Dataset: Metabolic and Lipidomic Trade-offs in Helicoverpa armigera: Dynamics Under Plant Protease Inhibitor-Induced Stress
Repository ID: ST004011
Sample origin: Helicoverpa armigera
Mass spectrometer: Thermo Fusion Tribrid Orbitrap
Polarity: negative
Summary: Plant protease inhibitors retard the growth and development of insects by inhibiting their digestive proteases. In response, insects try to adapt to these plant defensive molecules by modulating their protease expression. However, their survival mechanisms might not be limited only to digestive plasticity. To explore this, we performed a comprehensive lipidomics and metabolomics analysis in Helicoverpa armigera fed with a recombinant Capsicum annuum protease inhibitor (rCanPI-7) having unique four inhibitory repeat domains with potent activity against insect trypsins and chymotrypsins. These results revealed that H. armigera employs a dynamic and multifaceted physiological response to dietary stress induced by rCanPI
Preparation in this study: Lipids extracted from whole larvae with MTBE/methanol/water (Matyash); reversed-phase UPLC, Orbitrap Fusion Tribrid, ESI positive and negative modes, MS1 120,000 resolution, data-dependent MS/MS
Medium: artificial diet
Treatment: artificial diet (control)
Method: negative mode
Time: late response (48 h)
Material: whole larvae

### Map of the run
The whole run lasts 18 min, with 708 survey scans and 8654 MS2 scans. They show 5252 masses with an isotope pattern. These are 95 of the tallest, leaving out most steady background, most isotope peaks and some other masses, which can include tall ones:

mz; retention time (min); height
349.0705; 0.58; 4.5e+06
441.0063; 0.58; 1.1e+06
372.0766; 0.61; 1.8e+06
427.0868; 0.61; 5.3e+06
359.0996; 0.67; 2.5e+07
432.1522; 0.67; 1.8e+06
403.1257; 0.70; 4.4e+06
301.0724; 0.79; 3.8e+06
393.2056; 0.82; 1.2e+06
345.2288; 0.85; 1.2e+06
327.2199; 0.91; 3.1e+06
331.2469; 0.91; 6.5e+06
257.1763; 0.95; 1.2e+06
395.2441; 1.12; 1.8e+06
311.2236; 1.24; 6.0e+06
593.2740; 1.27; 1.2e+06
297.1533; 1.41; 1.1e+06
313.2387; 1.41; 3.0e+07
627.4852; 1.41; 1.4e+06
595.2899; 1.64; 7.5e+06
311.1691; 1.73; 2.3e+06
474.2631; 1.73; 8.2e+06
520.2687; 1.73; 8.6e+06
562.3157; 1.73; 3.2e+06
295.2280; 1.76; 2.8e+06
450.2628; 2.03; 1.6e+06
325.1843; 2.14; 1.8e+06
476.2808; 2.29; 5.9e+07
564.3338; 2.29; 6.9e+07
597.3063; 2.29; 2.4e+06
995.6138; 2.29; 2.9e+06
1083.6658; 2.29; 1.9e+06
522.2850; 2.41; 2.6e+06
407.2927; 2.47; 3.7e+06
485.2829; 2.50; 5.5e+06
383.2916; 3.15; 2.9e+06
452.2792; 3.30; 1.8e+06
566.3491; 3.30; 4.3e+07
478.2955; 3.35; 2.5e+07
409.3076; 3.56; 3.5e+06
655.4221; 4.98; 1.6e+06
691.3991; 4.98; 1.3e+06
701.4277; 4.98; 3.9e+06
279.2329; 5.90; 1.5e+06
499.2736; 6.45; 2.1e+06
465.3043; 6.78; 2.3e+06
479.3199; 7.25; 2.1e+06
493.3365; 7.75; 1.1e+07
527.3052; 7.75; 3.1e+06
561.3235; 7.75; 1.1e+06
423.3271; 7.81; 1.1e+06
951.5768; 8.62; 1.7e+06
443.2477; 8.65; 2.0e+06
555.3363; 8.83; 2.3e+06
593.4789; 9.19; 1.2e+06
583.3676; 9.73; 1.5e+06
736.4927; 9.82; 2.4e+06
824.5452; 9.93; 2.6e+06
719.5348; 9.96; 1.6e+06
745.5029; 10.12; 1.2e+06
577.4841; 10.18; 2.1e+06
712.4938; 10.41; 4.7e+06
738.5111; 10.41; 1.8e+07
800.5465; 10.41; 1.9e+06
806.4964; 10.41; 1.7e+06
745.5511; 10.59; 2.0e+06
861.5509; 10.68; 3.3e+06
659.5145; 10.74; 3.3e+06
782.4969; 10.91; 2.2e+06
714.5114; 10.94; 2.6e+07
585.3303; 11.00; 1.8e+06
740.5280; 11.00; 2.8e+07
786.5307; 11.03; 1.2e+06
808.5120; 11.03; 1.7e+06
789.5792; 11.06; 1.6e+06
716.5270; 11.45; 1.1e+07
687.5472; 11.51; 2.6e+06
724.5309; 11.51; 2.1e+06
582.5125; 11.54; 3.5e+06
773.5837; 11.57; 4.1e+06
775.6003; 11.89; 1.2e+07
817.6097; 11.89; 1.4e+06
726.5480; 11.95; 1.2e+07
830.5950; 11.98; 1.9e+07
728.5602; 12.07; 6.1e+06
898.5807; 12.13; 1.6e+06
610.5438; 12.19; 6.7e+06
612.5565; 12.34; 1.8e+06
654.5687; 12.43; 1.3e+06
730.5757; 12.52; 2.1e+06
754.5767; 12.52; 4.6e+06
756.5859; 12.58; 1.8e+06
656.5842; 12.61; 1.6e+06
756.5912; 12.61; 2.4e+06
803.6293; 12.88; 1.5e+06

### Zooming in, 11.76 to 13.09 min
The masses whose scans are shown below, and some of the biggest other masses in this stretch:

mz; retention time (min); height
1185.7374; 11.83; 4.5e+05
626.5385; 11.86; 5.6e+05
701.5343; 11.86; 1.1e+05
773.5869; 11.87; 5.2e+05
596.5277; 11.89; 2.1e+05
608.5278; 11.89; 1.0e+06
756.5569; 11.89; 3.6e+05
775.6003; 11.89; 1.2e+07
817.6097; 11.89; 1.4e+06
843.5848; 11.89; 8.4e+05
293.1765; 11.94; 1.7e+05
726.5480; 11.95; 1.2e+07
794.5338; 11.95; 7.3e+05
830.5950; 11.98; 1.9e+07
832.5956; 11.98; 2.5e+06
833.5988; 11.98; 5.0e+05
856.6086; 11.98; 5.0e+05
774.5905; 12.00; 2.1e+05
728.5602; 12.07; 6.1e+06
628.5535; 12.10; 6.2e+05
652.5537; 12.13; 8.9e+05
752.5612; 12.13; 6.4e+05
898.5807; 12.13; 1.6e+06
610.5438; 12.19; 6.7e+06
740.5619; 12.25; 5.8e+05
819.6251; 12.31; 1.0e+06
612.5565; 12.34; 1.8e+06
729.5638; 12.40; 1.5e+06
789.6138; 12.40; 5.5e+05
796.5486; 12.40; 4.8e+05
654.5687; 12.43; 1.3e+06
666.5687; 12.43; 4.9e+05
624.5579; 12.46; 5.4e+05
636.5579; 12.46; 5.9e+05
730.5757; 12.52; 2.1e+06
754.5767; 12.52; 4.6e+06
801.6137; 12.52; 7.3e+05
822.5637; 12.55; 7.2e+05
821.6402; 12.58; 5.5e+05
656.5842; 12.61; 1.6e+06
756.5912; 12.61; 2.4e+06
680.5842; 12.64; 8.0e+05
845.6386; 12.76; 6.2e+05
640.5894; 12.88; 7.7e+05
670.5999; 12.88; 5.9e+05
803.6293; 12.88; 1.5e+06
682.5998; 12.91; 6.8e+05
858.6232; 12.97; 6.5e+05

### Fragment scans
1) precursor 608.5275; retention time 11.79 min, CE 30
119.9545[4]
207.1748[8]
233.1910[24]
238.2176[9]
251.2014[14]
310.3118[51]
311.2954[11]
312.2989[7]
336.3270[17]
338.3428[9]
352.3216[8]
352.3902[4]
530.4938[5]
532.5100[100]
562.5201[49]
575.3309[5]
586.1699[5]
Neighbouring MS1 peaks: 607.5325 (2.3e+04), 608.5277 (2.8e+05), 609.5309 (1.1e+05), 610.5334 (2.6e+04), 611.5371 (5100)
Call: Composition C37H70NO5-; not identified further. (p = 1.00).
Fragment ions:
  m/z 562.5201 C36H68NO3- (CH2O2 lost)
  m/z 532.5100 C35H66NO2- (C2H4O3 lost)
  m/z 530.4938 C35H64NO2- (C2H6O3 lost)
  m/z 352.3216 C22H42NO2-
  m/z 338.3428 C22H44NO-
  m/z 336.3270 C22H42NO-
  m/z 311.2954 C20H39O2-
  m/z 310.3118 C20H40NO-
  m/z 251.2014 C16H27O2-
  m/z 238.2176 C15H28NO-
  m/z 233.1910 C16H25O-
  m/z 207.1748 C14H23O-

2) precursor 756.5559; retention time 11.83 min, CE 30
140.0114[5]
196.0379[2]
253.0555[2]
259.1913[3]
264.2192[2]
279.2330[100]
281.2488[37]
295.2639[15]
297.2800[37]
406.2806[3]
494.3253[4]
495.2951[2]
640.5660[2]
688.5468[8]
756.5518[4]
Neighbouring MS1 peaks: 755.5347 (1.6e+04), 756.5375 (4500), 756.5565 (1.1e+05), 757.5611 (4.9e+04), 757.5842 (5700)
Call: Lipid: PE 37:2 (C42H80NO8P, [M-H]-).
Fragment ions:
  m/z 756.5518 precursor
  m/z 297.2800 C19H37O2-
  m/z 295.2639 C19H35O2-
  m/z 281.2488 C18H33O2-
  m/z 279.2330 C18H31O2-
  m/z 140.0114 C2H7NO4P-

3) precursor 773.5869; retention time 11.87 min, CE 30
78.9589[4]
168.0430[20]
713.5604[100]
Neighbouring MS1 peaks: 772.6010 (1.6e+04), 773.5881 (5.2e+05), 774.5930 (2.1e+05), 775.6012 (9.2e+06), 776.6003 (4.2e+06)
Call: Ion C42H82N2O8P-, likely [M+HCOO]- of C41H81N2O6P; structure open. (p = 0.96). Likely class: Sphingolipids.
Fragment ions:
  m/z 713.5604 C40H78N2O6P- (C2H4O2 lost)
  m/z 168.0430 C4H11NO4P-

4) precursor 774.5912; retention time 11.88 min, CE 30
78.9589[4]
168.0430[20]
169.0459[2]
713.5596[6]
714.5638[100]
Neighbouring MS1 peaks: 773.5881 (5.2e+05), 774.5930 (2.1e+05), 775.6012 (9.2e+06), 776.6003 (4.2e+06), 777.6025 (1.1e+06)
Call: A weak lead: SM 36:2;O2, C41H81N2O6P, [M+HCOO]-. The selected precursor is its M+1 isotope peak. (p = 0.63)

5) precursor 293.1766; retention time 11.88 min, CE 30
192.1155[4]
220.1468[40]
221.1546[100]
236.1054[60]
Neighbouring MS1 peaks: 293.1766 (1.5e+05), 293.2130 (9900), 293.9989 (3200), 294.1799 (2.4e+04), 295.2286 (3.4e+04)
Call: Candidate ion formulas, none certain: C17H25O4-, score 0.87. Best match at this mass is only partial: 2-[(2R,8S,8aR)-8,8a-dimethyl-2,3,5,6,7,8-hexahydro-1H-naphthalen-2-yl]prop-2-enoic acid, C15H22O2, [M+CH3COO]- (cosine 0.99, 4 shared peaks).

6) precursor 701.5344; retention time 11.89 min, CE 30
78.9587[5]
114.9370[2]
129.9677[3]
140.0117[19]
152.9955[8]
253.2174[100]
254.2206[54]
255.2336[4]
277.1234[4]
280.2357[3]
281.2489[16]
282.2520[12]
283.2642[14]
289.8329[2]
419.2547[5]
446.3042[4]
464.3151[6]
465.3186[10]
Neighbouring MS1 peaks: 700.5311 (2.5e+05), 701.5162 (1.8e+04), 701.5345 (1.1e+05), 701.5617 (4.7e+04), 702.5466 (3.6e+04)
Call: Likely the lipid PE O-34:2 (C39H76NO7P, [M-H]-). The selected precursor is its M+1 isotope peak. (p = 0.80)

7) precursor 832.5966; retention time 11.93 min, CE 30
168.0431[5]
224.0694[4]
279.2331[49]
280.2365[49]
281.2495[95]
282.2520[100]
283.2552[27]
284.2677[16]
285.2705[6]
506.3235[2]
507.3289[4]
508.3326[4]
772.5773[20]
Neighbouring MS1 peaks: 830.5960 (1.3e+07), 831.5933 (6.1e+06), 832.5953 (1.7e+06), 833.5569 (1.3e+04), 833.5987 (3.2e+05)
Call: Tentative composition C45H85NO10P-. The selected precursor is its M+2 isotope peak.

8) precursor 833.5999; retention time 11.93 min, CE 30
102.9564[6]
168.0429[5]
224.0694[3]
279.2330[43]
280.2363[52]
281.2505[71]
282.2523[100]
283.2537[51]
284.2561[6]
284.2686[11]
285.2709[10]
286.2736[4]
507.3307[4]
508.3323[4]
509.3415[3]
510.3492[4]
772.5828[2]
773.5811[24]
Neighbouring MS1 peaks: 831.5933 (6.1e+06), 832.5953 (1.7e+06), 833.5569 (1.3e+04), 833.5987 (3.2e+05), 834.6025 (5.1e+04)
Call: Tentative composition C44H86N2O10P-. Another ion of the same compound would help confirm this.

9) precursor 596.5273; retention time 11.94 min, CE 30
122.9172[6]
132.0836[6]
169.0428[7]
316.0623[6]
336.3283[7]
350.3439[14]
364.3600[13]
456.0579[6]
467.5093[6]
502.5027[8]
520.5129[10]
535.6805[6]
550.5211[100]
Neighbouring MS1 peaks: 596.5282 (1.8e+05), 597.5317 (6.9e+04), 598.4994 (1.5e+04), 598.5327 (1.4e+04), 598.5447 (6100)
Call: Composition C36H70NO5-; not identified further. (p = 0.99). Likely class: Sphingolipids.
Fragment ions:
  m/z 550.5211 C35H68NO3- (CH2O2 lost)
  m/z 520.5129 C34H66NO2- (C2H4O3 lost)
  m/z 502.5027 C34H64NO- (C2H6O4 lost)
  m/z 364.3600 C24H46NO-
  m/z 350.3439 C23H44NO-
  m/z 336.3283 C22H42NO-

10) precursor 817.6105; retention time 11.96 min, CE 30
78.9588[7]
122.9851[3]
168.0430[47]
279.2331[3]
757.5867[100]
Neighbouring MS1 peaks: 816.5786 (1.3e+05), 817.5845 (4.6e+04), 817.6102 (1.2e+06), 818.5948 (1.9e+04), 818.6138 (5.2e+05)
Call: Likely the lipid SM 38:2;O3 (C43H85N2O7P, [M+HCOO]-). (p = 0.80).
Fragment ions:
  m/z 757.5867 C42H82N2O7P- (C2H4O2 lost)
  m/z 168.0430 C4H11NO4P-
  m/z 78.9588 O3P-

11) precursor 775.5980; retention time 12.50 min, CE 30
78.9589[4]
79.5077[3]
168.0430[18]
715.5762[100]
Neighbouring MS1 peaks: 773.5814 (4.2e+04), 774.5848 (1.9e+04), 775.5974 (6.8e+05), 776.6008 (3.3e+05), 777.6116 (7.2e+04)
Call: [M+HCOO]- of SM 36:1;O2, C41H83N2O6P. (p = 0.96).
Fragment ions:
  m/z 715.5762 C40H80N2O6P- (C2H4O2 lost)
  m/z 168.0430 C4H11NO4P-
  m/z 78.9589 O3P-

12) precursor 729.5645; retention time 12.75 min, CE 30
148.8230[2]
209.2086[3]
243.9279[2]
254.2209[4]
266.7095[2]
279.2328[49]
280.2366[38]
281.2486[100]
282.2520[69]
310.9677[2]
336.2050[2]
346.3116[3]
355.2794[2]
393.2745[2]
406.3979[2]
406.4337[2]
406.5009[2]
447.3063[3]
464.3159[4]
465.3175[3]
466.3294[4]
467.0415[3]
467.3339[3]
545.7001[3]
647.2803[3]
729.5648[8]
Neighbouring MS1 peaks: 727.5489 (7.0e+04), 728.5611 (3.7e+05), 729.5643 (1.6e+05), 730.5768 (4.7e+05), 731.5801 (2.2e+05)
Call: Likely the lipid PE O-36:2 (C41H80NO7P, [M-H]-). The selected precursor is its M+1 isotope peak. (p = 0.85)

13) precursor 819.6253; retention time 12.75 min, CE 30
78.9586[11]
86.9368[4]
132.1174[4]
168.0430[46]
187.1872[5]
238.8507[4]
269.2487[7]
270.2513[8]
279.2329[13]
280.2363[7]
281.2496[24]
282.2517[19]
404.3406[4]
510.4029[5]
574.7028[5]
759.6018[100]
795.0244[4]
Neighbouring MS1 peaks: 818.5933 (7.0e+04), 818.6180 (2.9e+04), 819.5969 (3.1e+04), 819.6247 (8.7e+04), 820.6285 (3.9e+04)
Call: A weak lead: SM 38:1;O3, C43H87N2O7P, [M+HCOO]-. (p = 0.60).
Fragment ions:
  m/z 759.6018 C42H84N2O7P- (C2H4O2 lost)
  m/z 281.2496 C18H33O2-
  m/z 279.2329 C18H31O2-
  m/z 269.2487 C17H33O2-
  m/z 168.0430 C4H11NO4P-
  m/z 78.9586 O3P-

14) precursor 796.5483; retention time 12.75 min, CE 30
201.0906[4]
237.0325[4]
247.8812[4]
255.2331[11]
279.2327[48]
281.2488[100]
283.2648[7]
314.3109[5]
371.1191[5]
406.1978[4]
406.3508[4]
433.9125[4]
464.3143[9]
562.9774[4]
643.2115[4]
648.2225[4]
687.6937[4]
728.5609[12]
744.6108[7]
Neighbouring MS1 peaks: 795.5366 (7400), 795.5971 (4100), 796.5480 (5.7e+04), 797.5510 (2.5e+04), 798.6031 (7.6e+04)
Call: A weak lead: PE O-36:2, C41H80NO7P, [M-H+HCOONa]-. Another ion of the same compound would help confirm this. (p = 0.52).
Fragment ions:
  m/z 283.2648 C18H35O2-
  m/z 281.2488 C18H33O2-
  m/z 279.2327 C18H31O2-
  m/z 255.2331 C16H31O2-

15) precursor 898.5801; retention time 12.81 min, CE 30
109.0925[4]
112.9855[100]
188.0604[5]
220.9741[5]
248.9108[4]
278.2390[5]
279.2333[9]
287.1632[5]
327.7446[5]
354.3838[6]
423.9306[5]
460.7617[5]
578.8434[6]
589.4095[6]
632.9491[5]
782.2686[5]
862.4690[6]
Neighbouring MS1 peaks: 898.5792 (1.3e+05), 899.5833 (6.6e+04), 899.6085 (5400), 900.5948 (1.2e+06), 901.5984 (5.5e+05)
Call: Tentative composition C46H86NNaO12P-. Another ion of the same compound would help confirm this. (p = 0.76).
Fragment ions:
  m/z 279.2333 C18H31O2-
  m/z 112.9855 C2H2NaO4-

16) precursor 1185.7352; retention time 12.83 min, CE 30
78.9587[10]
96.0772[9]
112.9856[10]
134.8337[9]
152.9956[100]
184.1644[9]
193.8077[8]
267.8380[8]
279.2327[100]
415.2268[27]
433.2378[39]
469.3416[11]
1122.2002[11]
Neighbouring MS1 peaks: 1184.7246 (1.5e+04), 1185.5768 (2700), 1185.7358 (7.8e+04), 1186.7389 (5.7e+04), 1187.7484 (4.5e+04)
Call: Ion C63H111O16P2-, likely [M-H]- of C63H112O16P2; structure open. (p = 0.72).
Fragment ions:
  m/z 279.2327 C18H31O2-
  m/z 152.9956 C3H6O5P-
  m/z 78.9587 O3P-

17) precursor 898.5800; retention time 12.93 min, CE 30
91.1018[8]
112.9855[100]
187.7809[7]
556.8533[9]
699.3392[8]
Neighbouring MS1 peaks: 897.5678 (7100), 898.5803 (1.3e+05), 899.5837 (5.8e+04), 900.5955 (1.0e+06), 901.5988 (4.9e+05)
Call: Tentative composition C46H86NNaO12P-. Another ion of the same compound would help confirm this. (p = 0.80).
Fragment ions:
  m/z 112.9855 C2H2NaO4-

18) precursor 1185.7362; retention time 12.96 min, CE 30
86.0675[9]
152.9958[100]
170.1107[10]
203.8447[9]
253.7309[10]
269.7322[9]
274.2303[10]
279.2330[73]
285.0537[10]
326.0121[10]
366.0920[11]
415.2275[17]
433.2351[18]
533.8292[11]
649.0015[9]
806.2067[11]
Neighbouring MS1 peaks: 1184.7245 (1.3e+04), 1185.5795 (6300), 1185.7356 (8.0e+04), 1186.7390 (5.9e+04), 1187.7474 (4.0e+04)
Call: Tentative composition C63H111O16P2-. (p = 0.74).
Fragment ions:
  m/z 433.2351 C21H38O7P-
  m/z 285.0537 C12H14O6P-
  m/z 279.2330 C18H31O2-
  m/z 170.1107 C13H14-•
  m/z 152.9958 C3H6O5P-

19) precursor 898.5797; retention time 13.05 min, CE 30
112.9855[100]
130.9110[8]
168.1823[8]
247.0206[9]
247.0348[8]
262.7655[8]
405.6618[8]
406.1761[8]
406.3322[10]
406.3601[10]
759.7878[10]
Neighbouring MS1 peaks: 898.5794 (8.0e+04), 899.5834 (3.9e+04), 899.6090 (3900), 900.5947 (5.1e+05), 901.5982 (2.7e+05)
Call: Tentative composition C46H86NNaO12P-. Another ion of the same compound would help confirm this. (p = 0.83).
Fragment ions:
  m/z 247.0348 C7H13NaO6P-
  m/z 112.9855 C2H2NaO4-

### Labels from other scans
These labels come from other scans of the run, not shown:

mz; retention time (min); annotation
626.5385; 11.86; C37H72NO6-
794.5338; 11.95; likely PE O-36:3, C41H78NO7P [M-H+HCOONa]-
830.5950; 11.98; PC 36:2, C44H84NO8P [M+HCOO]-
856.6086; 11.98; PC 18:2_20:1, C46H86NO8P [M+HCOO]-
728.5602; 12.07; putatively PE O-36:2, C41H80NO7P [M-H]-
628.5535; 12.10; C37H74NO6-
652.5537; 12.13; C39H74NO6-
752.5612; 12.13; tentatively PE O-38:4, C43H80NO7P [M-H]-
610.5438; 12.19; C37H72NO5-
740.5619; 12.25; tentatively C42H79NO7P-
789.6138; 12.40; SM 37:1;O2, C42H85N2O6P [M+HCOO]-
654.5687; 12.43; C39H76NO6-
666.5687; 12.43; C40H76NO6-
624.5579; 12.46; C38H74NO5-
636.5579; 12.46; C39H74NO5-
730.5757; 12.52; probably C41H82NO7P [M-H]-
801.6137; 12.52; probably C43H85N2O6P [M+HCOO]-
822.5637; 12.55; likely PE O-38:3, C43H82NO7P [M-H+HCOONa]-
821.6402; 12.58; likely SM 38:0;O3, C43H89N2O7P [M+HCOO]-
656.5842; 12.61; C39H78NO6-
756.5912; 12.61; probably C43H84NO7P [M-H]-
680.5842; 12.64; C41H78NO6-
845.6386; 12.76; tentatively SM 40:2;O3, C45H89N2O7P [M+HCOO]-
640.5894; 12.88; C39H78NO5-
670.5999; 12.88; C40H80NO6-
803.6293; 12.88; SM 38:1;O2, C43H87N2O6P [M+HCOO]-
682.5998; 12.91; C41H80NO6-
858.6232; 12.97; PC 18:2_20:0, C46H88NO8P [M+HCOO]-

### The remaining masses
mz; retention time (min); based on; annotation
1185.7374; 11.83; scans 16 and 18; probably C63H112O16P2 [M-H]-
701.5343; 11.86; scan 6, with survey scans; probably an isotope peak of 700.5310
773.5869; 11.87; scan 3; probably C41H81N2O6P [M+HCOO]-
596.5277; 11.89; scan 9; C36H70NO5-
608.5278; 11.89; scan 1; C37H70NO5-
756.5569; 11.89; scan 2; PE 37:2, C42H80NO8P [M-H]-
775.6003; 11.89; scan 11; SM 36:1;O2, C41H83N2O6P [M+HCOO]-
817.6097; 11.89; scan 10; likely SM 38:2;O3, C43H85N2O7P [M+HCOO]-
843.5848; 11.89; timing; probably [M+HCOO+HCOONa]- of the molecule that gives 775.6003 (SM 36:1;O2)
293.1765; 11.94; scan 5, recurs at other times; no label (perhaps background, or a peak's tail)
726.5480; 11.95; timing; probably [M-H]- of the molecule that gives 794.5338 (likely PE O-36:3)
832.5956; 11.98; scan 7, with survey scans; probably an isotope peak of 830.5950
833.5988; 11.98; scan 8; tentatively C44H86N2O10P-
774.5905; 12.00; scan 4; perhaps an isotope peak of C42H82N2O8P-
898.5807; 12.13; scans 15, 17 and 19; tentatively C46H86NNaO12P-
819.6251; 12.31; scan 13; tentatively SM 38:1;O3, C43H87N2O7P [M+HCOO]-
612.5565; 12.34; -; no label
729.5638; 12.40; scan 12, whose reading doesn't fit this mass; no label
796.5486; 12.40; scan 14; tentatively PE O-36:2, C41H80NO7P [M-H+HCOONa]-
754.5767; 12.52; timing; probably [M-H]- of the molecule that gives 822.5637 (likely PE O-38:3)

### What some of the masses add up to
- At 11.89 min, 2 masses probably come from one molecule, SM 36:1;O2 (C41H83N2O6P): 775.6003 [M+HCOO]- and 843.5848 [M+HCOO+HCOONa]-.
- At 11.95 min, 2 masses probably come from one molecule, likely PE O-36:3 (C41H78NO7P): 794.5338 [M-H+HCOONa]- and 726.5480 [M-H]-.
- At 12.55 min, 2 masses probably come from one molecule, likely PE O-38:3 (C43H82NO7P): 822.5637 [M-H+HCOONa]- and 754.5767 [M-H]-.